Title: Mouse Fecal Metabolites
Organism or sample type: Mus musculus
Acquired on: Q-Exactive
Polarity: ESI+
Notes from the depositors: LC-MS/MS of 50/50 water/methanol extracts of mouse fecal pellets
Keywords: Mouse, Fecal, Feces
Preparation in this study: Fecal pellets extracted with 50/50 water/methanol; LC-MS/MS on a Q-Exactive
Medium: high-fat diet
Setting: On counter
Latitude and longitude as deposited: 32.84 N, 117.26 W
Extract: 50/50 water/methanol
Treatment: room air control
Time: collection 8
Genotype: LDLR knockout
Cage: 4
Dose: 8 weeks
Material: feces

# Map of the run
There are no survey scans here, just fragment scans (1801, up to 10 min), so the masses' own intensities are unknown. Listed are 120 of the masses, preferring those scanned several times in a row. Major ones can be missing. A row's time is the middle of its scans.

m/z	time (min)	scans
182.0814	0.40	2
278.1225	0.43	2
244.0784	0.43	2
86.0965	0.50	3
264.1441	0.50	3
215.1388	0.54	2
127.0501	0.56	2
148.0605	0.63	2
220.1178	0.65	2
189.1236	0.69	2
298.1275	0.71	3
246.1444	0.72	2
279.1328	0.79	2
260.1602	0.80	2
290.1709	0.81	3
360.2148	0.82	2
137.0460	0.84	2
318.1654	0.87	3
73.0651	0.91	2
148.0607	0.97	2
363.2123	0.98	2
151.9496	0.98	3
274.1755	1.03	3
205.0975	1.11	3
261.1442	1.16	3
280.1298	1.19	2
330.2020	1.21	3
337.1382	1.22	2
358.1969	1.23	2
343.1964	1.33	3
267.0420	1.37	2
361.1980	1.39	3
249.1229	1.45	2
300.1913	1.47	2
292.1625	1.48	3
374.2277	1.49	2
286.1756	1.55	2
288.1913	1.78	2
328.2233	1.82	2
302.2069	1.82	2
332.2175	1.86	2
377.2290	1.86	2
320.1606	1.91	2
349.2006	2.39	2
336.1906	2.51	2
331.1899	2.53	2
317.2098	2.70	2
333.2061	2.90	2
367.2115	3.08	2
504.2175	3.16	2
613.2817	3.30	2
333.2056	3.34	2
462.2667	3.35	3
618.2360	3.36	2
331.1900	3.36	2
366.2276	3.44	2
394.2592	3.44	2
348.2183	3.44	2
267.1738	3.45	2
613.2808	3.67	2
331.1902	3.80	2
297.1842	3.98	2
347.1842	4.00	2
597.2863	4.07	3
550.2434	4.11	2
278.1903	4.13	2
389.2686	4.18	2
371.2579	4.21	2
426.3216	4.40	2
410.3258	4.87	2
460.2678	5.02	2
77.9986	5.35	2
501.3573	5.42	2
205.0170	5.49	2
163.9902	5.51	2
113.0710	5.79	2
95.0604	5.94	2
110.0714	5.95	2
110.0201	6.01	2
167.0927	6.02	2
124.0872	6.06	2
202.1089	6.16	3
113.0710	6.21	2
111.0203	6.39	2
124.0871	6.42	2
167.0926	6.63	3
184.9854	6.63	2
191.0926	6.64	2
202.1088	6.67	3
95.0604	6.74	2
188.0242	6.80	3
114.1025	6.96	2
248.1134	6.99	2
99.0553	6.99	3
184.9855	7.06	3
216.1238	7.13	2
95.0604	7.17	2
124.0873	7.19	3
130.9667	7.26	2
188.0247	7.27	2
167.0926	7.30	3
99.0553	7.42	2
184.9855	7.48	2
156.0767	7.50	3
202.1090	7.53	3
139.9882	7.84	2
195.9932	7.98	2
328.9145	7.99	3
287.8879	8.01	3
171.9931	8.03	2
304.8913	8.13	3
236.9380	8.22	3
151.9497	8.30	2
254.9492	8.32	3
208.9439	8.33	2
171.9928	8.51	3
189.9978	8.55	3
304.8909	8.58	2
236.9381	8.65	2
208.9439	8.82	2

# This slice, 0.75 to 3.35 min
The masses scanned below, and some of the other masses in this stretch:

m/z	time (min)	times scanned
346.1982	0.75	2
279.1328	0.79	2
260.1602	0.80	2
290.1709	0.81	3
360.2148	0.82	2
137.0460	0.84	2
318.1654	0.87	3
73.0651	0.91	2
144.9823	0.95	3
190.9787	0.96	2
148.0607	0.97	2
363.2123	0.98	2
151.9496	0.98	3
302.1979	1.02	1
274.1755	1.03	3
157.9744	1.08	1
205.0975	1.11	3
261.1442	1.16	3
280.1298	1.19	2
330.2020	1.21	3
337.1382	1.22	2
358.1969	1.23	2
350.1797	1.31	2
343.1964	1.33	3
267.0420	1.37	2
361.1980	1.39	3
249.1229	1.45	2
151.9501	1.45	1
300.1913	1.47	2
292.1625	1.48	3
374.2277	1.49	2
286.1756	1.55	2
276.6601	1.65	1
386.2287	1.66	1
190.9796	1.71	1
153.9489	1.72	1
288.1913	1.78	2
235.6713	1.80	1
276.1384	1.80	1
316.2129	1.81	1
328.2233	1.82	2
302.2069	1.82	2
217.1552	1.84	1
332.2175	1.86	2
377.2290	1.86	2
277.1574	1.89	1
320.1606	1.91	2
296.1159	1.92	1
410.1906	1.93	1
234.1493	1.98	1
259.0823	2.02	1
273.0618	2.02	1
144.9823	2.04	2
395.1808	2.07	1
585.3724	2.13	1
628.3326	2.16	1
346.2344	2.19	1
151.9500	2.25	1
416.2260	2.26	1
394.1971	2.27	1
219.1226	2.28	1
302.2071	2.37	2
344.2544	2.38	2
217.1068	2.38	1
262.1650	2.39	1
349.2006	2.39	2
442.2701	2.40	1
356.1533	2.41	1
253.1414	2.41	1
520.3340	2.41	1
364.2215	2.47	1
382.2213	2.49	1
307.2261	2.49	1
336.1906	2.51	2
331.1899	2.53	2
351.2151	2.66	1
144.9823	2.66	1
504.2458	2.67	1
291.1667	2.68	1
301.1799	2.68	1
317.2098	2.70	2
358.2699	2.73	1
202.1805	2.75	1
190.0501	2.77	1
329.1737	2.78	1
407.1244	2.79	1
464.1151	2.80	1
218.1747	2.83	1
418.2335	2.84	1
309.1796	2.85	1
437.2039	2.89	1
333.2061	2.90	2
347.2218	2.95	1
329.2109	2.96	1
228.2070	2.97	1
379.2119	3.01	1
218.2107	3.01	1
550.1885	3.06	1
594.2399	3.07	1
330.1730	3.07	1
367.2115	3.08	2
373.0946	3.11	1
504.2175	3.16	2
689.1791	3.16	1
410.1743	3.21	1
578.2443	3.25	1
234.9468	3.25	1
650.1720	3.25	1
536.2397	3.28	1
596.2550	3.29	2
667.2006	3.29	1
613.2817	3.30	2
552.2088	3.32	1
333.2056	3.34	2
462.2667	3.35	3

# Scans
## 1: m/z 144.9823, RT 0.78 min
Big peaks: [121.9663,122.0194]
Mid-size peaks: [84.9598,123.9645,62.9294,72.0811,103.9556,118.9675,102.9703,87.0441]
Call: Likely inorganic or metal-containing ion.

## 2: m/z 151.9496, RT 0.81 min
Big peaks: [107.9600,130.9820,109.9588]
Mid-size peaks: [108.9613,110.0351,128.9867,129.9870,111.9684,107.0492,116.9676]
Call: Likely inorganic or metal-containing ion. A better scan would help confirm this.

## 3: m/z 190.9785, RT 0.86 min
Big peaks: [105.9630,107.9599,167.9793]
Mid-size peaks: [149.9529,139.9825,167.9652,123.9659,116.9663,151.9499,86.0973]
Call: Likely inorganic or metal-containing ion.

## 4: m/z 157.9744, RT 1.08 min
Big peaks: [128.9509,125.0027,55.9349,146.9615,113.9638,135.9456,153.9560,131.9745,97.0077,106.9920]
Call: Likely inorganic or metal-containing ion.

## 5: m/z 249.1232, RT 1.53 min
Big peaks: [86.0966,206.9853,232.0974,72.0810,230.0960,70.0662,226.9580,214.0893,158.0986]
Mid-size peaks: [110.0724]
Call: Composition C13H17N2O3+; not identified further.

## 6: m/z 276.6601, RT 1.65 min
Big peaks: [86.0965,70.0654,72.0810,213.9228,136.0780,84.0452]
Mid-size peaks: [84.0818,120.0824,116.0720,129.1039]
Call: By mass alone: 72.0810 C4H10N+, 70.0654 C4H8N+. Often a marker: 70.0654 (proline immonium); isomers are possible.

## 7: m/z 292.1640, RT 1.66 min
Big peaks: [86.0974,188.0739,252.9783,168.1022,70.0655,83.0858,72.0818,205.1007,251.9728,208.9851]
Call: Best ion formula, uncertain: C13H23N3NaO3+. This ion alone may not settle the call.
Peak assignments: 168.1022: C9H14NO2+ | 86.0974: C5H12N+ | 83.0858: C6H11+ | 72.0818: C4H10N+ | 70.0655: C4H8N+

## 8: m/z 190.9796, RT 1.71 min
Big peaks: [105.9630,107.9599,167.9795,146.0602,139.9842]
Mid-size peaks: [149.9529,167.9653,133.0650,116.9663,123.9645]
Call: Likely inorganic or metal-containing ion.

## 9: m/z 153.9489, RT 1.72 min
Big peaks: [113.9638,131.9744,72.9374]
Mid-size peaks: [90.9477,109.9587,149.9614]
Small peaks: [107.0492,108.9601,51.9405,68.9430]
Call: Likely inorganic or metal-containing ion.

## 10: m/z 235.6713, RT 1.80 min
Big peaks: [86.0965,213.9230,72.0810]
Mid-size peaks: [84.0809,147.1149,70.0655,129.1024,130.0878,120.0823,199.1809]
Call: Not annotated.

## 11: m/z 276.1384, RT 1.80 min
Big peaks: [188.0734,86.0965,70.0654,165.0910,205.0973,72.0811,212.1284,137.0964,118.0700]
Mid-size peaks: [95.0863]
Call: By mass alone: 137.0964 C9H13O+, 95.0863 C7H11+, 86.0965 C5H12N+, 72.0811 C4H10N+, 70.0654 C4H8N+. Often a marker: 86.0965 (leucine or isoleucine immonium), 70.0654 (proline immonium); isomers are possible.

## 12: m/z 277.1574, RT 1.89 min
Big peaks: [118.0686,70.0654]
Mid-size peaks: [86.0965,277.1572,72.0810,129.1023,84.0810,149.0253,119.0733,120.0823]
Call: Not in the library, but it fragments like Met-Leu (CSCCC(N)C(=O)NC(CC(C)C)C(=O)O) offset by +14.0157 = +CH2. Likely C12H24N2O3S, observed as [M+H]+. The formula is firmer than the structure.
Peak assignments: 277.1572: C12H25N2O3S+ precursor | 118.0686: C5H12NS+ | 86.0965: C5H12N+ | 84.0810: C5H10N+ | 70.0654: C4H8N+

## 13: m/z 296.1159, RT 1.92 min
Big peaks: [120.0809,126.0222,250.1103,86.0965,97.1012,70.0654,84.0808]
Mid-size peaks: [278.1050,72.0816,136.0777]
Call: C11H22NO6S+; most likely C11H21NO6S as [M+H]+. No structure assigned.
Peak assignments: 278.1050: C11H20NO5S+ loss of H2O | 250.1103: C10H20NO4S+ loss of CH2O2 | 126.0222: C2H8NO3S+ | 120.0809: C8H10N+ | 97.1012: C7H13+ | 86.0965: C5H12N+ | 84.0808: C5H10N+ | 72.0816: C4H10N+ | 70.0654: C4H8N+
Chance of each structure for C11H21NO6S [M+H]+: CC(CCCC(C)C(=O)NCCS(=O)(=O)O)C(=O)O (in silico) (12%) | something else (88%)

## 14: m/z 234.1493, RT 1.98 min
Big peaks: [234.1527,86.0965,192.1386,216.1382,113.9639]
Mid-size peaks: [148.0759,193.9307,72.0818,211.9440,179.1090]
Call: Ranked ion formulas (unconfirmed): C14H20NO2+, score 0.93. The first would be C14H19NO2 as [M+H]+. Under C14H20NO2+: fragment formulas: 216.1382 C14H18NO+, 192.1386 C12H18NO+, 148.0759 C9H10NO+, 86.0965 C5H12N+, 72.0818 C4H10N+. Losses from the precursor: H2O to 216.1382, C2H2O to 192.1386.

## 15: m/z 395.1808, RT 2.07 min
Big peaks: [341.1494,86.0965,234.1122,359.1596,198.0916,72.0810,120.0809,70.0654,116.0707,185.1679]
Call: Composition C19H27N2O7+; not identified further.
Peak assignments: 359.1596: C19H23N2O5+ loss of 2 H2O | 341.1494: C19H21N2O4+ loss of 3 H2O | 234.1122: C13H16NO3+ | 198.0916: C13H12NO+ | 120.0809: C8H10N+ | 116.0707: C5H10NO2+ | 86.0965: C5H12N+ | 72.0810: C4H10N+ | 70.0654: C4H8N+

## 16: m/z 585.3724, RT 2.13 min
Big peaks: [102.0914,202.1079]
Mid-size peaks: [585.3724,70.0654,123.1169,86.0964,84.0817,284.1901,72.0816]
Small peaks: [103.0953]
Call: Best ion formula, uncertain: C30H53N2O9+.
Peak assignments: 585.3724: C30H53N2O9+ precursor | 202.1079: C9H16NO4+ | 123.1169: C9H15+ | 102.0914: C5H12NO+ | 86.0964: C5H12N+ | 84.0817: C5H10N+ | 72.0816: C4H10N+ | 70.0654: C4H8N+
Chance of each structure for C30H52N2O9 [M+H]+: CC1(C)CC(OC(=O)CCC(=O)OC2CC(C)(C)N(CCOC(=O)CCC(=O)O)C(C)(C)C2)CC(C)(C)N1CCO (in silico) (10%) | something else (90%)

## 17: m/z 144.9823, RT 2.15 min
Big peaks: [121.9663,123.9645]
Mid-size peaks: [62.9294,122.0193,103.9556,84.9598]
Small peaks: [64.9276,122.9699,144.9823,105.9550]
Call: Likely inorganic or metal-containing ion.

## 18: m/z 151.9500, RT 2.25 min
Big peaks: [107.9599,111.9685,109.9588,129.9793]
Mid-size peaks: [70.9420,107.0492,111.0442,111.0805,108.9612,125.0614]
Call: Losses from the precursor: CO2 to 107.9599.

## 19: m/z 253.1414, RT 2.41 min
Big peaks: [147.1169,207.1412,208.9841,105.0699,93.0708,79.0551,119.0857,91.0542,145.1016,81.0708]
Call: By mass alone: 81.0708 C6H9+.

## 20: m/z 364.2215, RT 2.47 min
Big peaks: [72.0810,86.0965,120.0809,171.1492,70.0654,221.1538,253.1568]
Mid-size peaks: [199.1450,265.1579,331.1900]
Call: C19H30N3O4+; most likely C19H29N3O4 as [M+H]+. No structure assigned.
Peak assignments: 331.1900: C18H25N3O3+• | 265.1579: C17H19N3+• | 253.1568: C16H19N3+• | 221.1538: C14H21O2+ | 199.1450: C10H19N2O2+ | 171.1492: C9H19N2O+ | 120.0809: C8H10N+ | 86.0965: C5H12N+ | 72.0810: C4H10N+ | 70.0654: C4H8N+
Chance of each structure for C19H29N3O4 [M+H]+: Val-Val-Phe, CC(C)C(N)C(=O)NC(C(=O)NC(Cc1ccccc1)C(=O)O)C(C)C (9%) | Val-Phe-Val, CC(C)C(N)C(=O)NC(Cc1ccccc1)C(=O)NC(C(=O)O)C(C)C (4%) | something else (87%)

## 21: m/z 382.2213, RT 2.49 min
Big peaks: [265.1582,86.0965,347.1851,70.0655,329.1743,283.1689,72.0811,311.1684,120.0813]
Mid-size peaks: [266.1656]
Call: Composition C20H32NO6+; not identified further.
Peak assignments: 347.1851: C20H27O5+ loss of H2O + NH3 | 329.1743: C20H25O4+ loss of 2 H2O + NH3 | 283.1689: C19H23O2+ | 266.1656: C19H22O+• | 265.1582: C19H21O+

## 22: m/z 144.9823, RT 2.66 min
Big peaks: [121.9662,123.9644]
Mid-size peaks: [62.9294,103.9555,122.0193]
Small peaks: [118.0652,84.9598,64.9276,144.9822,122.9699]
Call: Likely inorganic or metal-containing ion.

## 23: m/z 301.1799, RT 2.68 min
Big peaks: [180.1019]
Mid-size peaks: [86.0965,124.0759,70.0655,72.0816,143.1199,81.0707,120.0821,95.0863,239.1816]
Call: By mass alone: 95.0863 C7H11+, 86.0965 C5H12N+, 81.0707 C6H9+, 72.0816 C4H10N+, 70.0655 C4H8N+. Often a marker: 86.0965 (leucine or isoleucine immonium); isomers are possible.

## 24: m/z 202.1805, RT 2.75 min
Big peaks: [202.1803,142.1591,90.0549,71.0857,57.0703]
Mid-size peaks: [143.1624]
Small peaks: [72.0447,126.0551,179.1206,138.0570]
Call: C11H24NO2+; most likely C11H23NO2 as [M+H]+. No structure assigned. Likely class: Carboxylic acids and derivatives.
Peak assignments: 202.1803: C11H24NO2+ precursor | 142.1591: C9H20N+ loss of C2H4O2 | 90.0549: C3H8NO2+ | 72.0447: C3H6NO+ | 71.0857: C5H11+ | 57.0703: C4H9+

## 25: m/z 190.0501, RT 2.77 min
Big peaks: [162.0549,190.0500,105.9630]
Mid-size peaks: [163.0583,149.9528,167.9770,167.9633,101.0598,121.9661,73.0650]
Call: C10H8NO3+; most likely C10H7NO3 as [M+H]+. No structure assigned.
Peak assignments: 190.0500: C10H8NO3+ precursor | 162.0549: C9H8NO2+ loss of CO

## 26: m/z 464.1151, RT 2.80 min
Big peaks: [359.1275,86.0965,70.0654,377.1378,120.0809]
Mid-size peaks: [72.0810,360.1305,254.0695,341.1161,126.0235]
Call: By mass alone: 120.0809 C8H10N+, 86.0965 C5H12N+, 72.0810 C4H10N+, 70.0654 C4H8N+. Often a marker: 120.0809 (phenylalanine immonium), 86.0965 (leucine or isoleucine immonium), 70.0654 (proline immonium); isomers are possible.

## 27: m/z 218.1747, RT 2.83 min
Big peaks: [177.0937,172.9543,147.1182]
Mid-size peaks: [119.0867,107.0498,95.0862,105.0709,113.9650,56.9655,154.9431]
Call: Unassigned.

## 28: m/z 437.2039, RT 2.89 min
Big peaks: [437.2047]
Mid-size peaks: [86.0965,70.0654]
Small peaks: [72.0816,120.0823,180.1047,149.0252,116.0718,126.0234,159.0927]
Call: C23H30N2NaO5+; most likely C23H30N2O5 as [M+Na]+. No structure assigned. This ion alone may not settle the call.
Peak assignments: 437.2047: C23H30N2NaO5+ precursor | 159.0927: C10H11N2+ | 86.0965: C5H12N+ | 72.0816: C4H10N+ | 70.0654: C4H8N+

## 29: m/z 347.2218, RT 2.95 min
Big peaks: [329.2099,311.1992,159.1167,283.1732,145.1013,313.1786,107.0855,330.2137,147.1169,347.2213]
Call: Composition C21H31O4+; not identified further.
Peak assignments: 347.2213: C21H31O4+ precursor | 329.2099: C21H29O3+ loss of H2O | 313.1786: C20H25O3+ | 311.1992: C21H27O2+ loss of 2 H2O | 159.1167: C12H15+ | 147.1169: C11H15+ | 145.1013: C11H13+ | 107.0855: C8H11+

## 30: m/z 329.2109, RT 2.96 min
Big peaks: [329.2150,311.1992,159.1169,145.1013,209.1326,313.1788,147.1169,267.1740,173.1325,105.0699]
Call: Composition C21H29O3+; not identified further.
Peak assignments: 329.2150: C21H29O3+ precursor | 313.1788: C20H25O3+ loss of CH4 | 311.1992: C21H27O2+ loss of H2O | 267.1740: C19H23O+ loss of C2H6O2 | 209.1326: C16H17+ | 173.1325: C13H17+ | 159.1169: C12H15+ | 147.1169: C11H15+ | 145.1013: C11H13+ | 105.0699: C8H9+

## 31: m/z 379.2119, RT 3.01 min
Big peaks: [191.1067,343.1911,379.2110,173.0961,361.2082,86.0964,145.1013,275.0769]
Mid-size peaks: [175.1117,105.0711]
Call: Losses from the precursor: 2 H2O to 343.1911. By mass alone: 145.1013 C11H13+, 86.0964 C5H12N+. Often a marker: 86.0964 (leucine or isoleucine immonium); isomers are possible.

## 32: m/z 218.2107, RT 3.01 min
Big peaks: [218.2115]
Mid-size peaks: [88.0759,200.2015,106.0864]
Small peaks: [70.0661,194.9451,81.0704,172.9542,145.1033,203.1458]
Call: C12H28NO2+; most likely C12H27NO2 as [M+H]+. No structure assigned.
Peak assignments: 218.2115: C12H28NO2+ precursor | 200.2015: C12H26NO+ loss of H2O | 106.0864: C4H12NO2+ | 88.0759: C4H10NO+ | 81.0704: C6H9+ | 70.0661: C4H8N+
Chance of each structure: 2-[2-hydroxyethyl(octyl)amino]ethanol, CCCCCCCCN(CCO)CCO as [M+H]+ (39%) | Dodecanoic acid, CCCCCCCCCCCC(=O)O as [M+NH4]+ (11%) | something else (50%)

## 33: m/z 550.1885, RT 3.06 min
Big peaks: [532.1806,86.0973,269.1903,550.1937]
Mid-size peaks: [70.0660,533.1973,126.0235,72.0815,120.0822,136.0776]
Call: Losses from the precursor: H2O to 532.1806. By mass alone: 86.0973 C5H12N+, 72.0815 C4H10N+, 70.0660 C4H8N+. Often a marker: 86.0973 (leucine or isoleucine immonium), 70.0660 (proline immonium); isomers are possible.

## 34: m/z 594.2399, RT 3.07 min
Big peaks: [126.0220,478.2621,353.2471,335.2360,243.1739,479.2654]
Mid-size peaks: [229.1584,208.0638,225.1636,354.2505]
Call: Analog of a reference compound (CC(CCC(=O)NCCS(=O)(=O)O)C1CCC2C3CCC4CC(OS(=O)(=O)O)CCC4(C)C3CC(O)C12C); mass difference +13.9793, +O -H2. That gives C26H43NO10S2 ([M+H]+). The formula is firmer than the structure.
Peak assignments: 478.2621: C22H40NO10+ | 353.2471: C24H33O2+ | 335.2360: C24H31O+ | 243.1739: C17H23O+ | 229.1584: C16H21O+ | 225.1636: C17H21+ | 208.0638: C7H14NO4S+ | 126.0220: C2H8NO3S+

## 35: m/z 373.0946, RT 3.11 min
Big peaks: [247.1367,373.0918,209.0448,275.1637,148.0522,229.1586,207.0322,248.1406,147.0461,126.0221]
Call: Unknown.

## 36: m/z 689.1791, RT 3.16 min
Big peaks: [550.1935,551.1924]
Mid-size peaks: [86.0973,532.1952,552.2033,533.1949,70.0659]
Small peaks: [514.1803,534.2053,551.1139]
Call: By mass alone: 86.0973 C5H12N+, 70.0659 C4H8N+. Often a marker: 86.0973 (leucine or isoleucine immonium); isomers are possible.

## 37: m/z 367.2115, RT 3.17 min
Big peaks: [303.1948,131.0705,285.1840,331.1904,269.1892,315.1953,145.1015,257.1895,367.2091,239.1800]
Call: Formula only (level 4): C20H30O6, [M+H]+.
Peak assignments: 367.2091: C20H31O6+ precursor | 331.1904: C20H27O4+ loss of 2 H2O | 303.1948: C19H27O3+ loss of CH2O2 + H2O | 285.1840: C19H25O2+ | 269.1892: C19H25O+ | 257.1895: C18H25O+ | 239.1800: C18H23+ | 145.1015: C11H13+ | 131.0705: C6H11O3+

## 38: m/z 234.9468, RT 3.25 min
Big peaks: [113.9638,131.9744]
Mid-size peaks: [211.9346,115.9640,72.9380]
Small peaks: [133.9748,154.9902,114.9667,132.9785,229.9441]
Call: Likely inorganic or metal-containing ion.

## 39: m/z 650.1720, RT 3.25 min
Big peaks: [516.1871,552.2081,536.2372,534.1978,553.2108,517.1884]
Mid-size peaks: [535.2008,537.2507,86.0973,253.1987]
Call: By mass alone: 86.0973 C5H12N+. Often a marker: 86.0973 (leucine or isoleucine immonium); isomers are possible.

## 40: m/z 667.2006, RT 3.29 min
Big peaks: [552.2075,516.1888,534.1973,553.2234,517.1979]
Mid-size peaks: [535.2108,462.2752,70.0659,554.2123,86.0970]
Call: By mass alone: 86.0970 C5H12N+, 70.0659 C4H8N+.

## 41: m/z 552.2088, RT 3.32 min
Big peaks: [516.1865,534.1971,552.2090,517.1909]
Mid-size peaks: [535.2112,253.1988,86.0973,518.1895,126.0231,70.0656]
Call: Ranked ion formulas (unconfirmed): C30H29F3N3O4+, score 0.10. Losses from the precursor: H2O to 534.1971, 2 H2O to 516.1865. By mass alone: 86.0973 C5H12N+, 70.0656 C4H8N+.

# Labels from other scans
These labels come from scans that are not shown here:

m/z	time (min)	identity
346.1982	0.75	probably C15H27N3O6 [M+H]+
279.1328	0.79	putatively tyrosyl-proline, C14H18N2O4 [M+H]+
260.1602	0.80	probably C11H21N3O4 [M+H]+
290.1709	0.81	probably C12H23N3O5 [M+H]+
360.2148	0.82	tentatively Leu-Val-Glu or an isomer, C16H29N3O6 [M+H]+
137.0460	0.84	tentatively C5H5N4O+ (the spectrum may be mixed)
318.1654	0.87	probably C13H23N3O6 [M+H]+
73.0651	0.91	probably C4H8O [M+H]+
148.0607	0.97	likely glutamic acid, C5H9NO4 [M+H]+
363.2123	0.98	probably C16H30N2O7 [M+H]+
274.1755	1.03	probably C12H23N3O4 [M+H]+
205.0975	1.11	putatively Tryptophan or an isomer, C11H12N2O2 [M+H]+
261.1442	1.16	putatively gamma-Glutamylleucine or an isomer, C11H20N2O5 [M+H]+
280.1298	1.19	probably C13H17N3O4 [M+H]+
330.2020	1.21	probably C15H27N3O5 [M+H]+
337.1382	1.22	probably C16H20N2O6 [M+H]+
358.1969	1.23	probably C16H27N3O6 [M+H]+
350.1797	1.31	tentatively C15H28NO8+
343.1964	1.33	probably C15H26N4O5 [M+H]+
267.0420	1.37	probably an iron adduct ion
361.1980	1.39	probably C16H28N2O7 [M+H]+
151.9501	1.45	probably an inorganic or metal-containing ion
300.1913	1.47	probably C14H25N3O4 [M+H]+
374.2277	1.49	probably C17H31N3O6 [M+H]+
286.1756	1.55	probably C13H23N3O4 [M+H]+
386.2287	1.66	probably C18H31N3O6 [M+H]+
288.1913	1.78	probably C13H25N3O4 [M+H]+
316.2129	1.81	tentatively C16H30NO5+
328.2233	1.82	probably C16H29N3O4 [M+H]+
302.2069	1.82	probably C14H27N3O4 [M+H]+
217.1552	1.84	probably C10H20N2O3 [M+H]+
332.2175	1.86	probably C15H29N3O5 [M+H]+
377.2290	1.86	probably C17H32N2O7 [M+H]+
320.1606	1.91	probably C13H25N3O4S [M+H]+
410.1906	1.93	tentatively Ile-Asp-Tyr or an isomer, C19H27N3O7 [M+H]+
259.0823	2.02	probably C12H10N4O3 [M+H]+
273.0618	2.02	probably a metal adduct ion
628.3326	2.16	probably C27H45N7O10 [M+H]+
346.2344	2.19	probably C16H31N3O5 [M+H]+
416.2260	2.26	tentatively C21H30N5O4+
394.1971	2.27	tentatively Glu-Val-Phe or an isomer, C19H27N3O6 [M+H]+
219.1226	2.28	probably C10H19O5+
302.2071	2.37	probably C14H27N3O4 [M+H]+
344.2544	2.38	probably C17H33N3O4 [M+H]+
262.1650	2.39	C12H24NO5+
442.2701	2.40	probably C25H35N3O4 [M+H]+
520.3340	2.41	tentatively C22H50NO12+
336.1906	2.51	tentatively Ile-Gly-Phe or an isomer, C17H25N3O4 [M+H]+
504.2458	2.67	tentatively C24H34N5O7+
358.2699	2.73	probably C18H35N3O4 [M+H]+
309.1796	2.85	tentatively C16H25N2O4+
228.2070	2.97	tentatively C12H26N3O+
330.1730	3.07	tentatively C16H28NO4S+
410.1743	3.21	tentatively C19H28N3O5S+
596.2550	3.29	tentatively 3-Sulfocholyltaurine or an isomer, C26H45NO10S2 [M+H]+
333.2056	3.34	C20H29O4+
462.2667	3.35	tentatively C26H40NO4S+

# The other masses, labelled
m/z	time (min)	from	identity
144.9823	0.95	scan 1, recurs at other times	probably an inorganic or metal-containing ion (perhaps background, or a peak's tail)
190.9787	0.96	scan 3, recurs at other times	probably an inorganic or metal-containing ion (perhaps background, or a peak's tail)
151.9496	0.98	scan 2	probably an inorganic or metal-containing ion
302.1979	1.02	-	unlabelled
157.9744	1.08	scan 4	probably an inorganic or metal-containing ion
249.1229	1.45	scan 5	probably C13H17N2O3+
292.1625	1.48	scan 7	tentatively C13H23N3NaO3+
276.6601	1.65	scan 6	unlabelled
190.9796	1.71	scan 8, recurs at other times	probably an inorganic or metal-containing ion (perhaps background, or a peak's tail)
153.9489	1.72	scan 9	probably an inorganic or metal-containing ion
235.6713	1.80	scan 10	unlabelled
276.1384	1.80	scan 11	unlabelled
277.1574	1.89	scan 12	probably C12H24N2O3S [M+H]+
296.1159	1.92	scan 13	probably C11H21NO6S [M+H]+
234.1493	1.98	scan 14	unlabelled
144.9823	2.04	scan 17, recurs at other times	probably an inorganic or metal-containing ion (perhaps background, or a peak's tail)
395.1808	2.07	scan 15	C19H27N2O7+
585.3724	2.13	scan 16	tentatively C30H53N2O9+
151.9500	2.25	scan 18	unlabelled
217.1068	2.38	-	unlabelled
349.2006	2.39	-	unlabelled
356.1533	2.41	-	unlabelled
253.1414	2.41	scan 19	unlabelled
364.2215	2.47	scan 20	probably C19H29N3O4 [M+H]+
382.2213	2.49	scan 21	C20H32NO6+
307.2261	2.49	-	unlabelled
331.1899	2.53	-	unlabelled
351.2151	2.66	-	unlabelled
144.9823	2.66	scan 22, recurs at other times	probably an inorganic or metal-containing ion (perhaps background, or a peak's tail)
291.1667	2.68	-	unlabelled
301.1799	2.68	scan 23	unlabelled
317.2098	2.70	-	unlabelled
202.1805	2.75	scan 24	probably C11H23NO2 [M+H]+
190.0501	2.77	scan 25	probably C10H7NO3 [M+H]+
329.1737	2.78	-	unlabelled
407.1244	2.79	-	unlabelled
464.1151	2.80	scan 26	unlabelled
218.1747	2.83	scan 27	unlabelled
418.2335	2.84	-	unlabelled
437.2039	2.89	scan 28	probably C23H30N2O5 [M+Na]+
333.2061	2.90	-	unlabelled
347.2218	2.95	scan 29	C21H31O4+
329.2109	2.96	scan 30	C21H29O3+
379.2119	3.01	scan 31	unlabelled
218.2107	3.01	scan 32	probably C12H27NO2 [M+H]+
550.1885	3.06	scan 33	unlabelled
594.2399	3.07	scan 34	probably C26H43NO10S2 [M+H]+
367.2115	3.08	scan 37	probably C20H30O6 [M+H]+
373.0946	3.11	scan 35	unlabelled
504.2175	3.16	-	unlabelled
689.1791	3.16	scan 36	unlabelled
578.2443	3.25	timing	probably [M+H-H2O]+ of the molecule that gives 596.2550 (tentatively 3-Sulfocholyltaurine or an isomer)
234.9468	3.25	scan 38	probably an inorganic or metal-containing ion
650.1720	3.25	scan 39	unlabelled
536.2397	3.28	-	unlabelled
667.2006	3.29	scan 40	unlabelled
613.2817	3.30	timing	probably [M+NH4]+ of the molecule that gives 596.2550 (tentatively 3-Sulfocholyltaurine or an isomer)
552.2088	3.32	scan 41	unlabelled

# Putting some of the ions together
- At 3.29 min, 3 masses probably come from one molecule, tentatively 3-Sulfocholyltaurine or an isomer (C26H45NO10S2): 596.2550 [M+H]+, 613.2817 [M+NH4]+ and 578.2443 [M+H-H2O]+.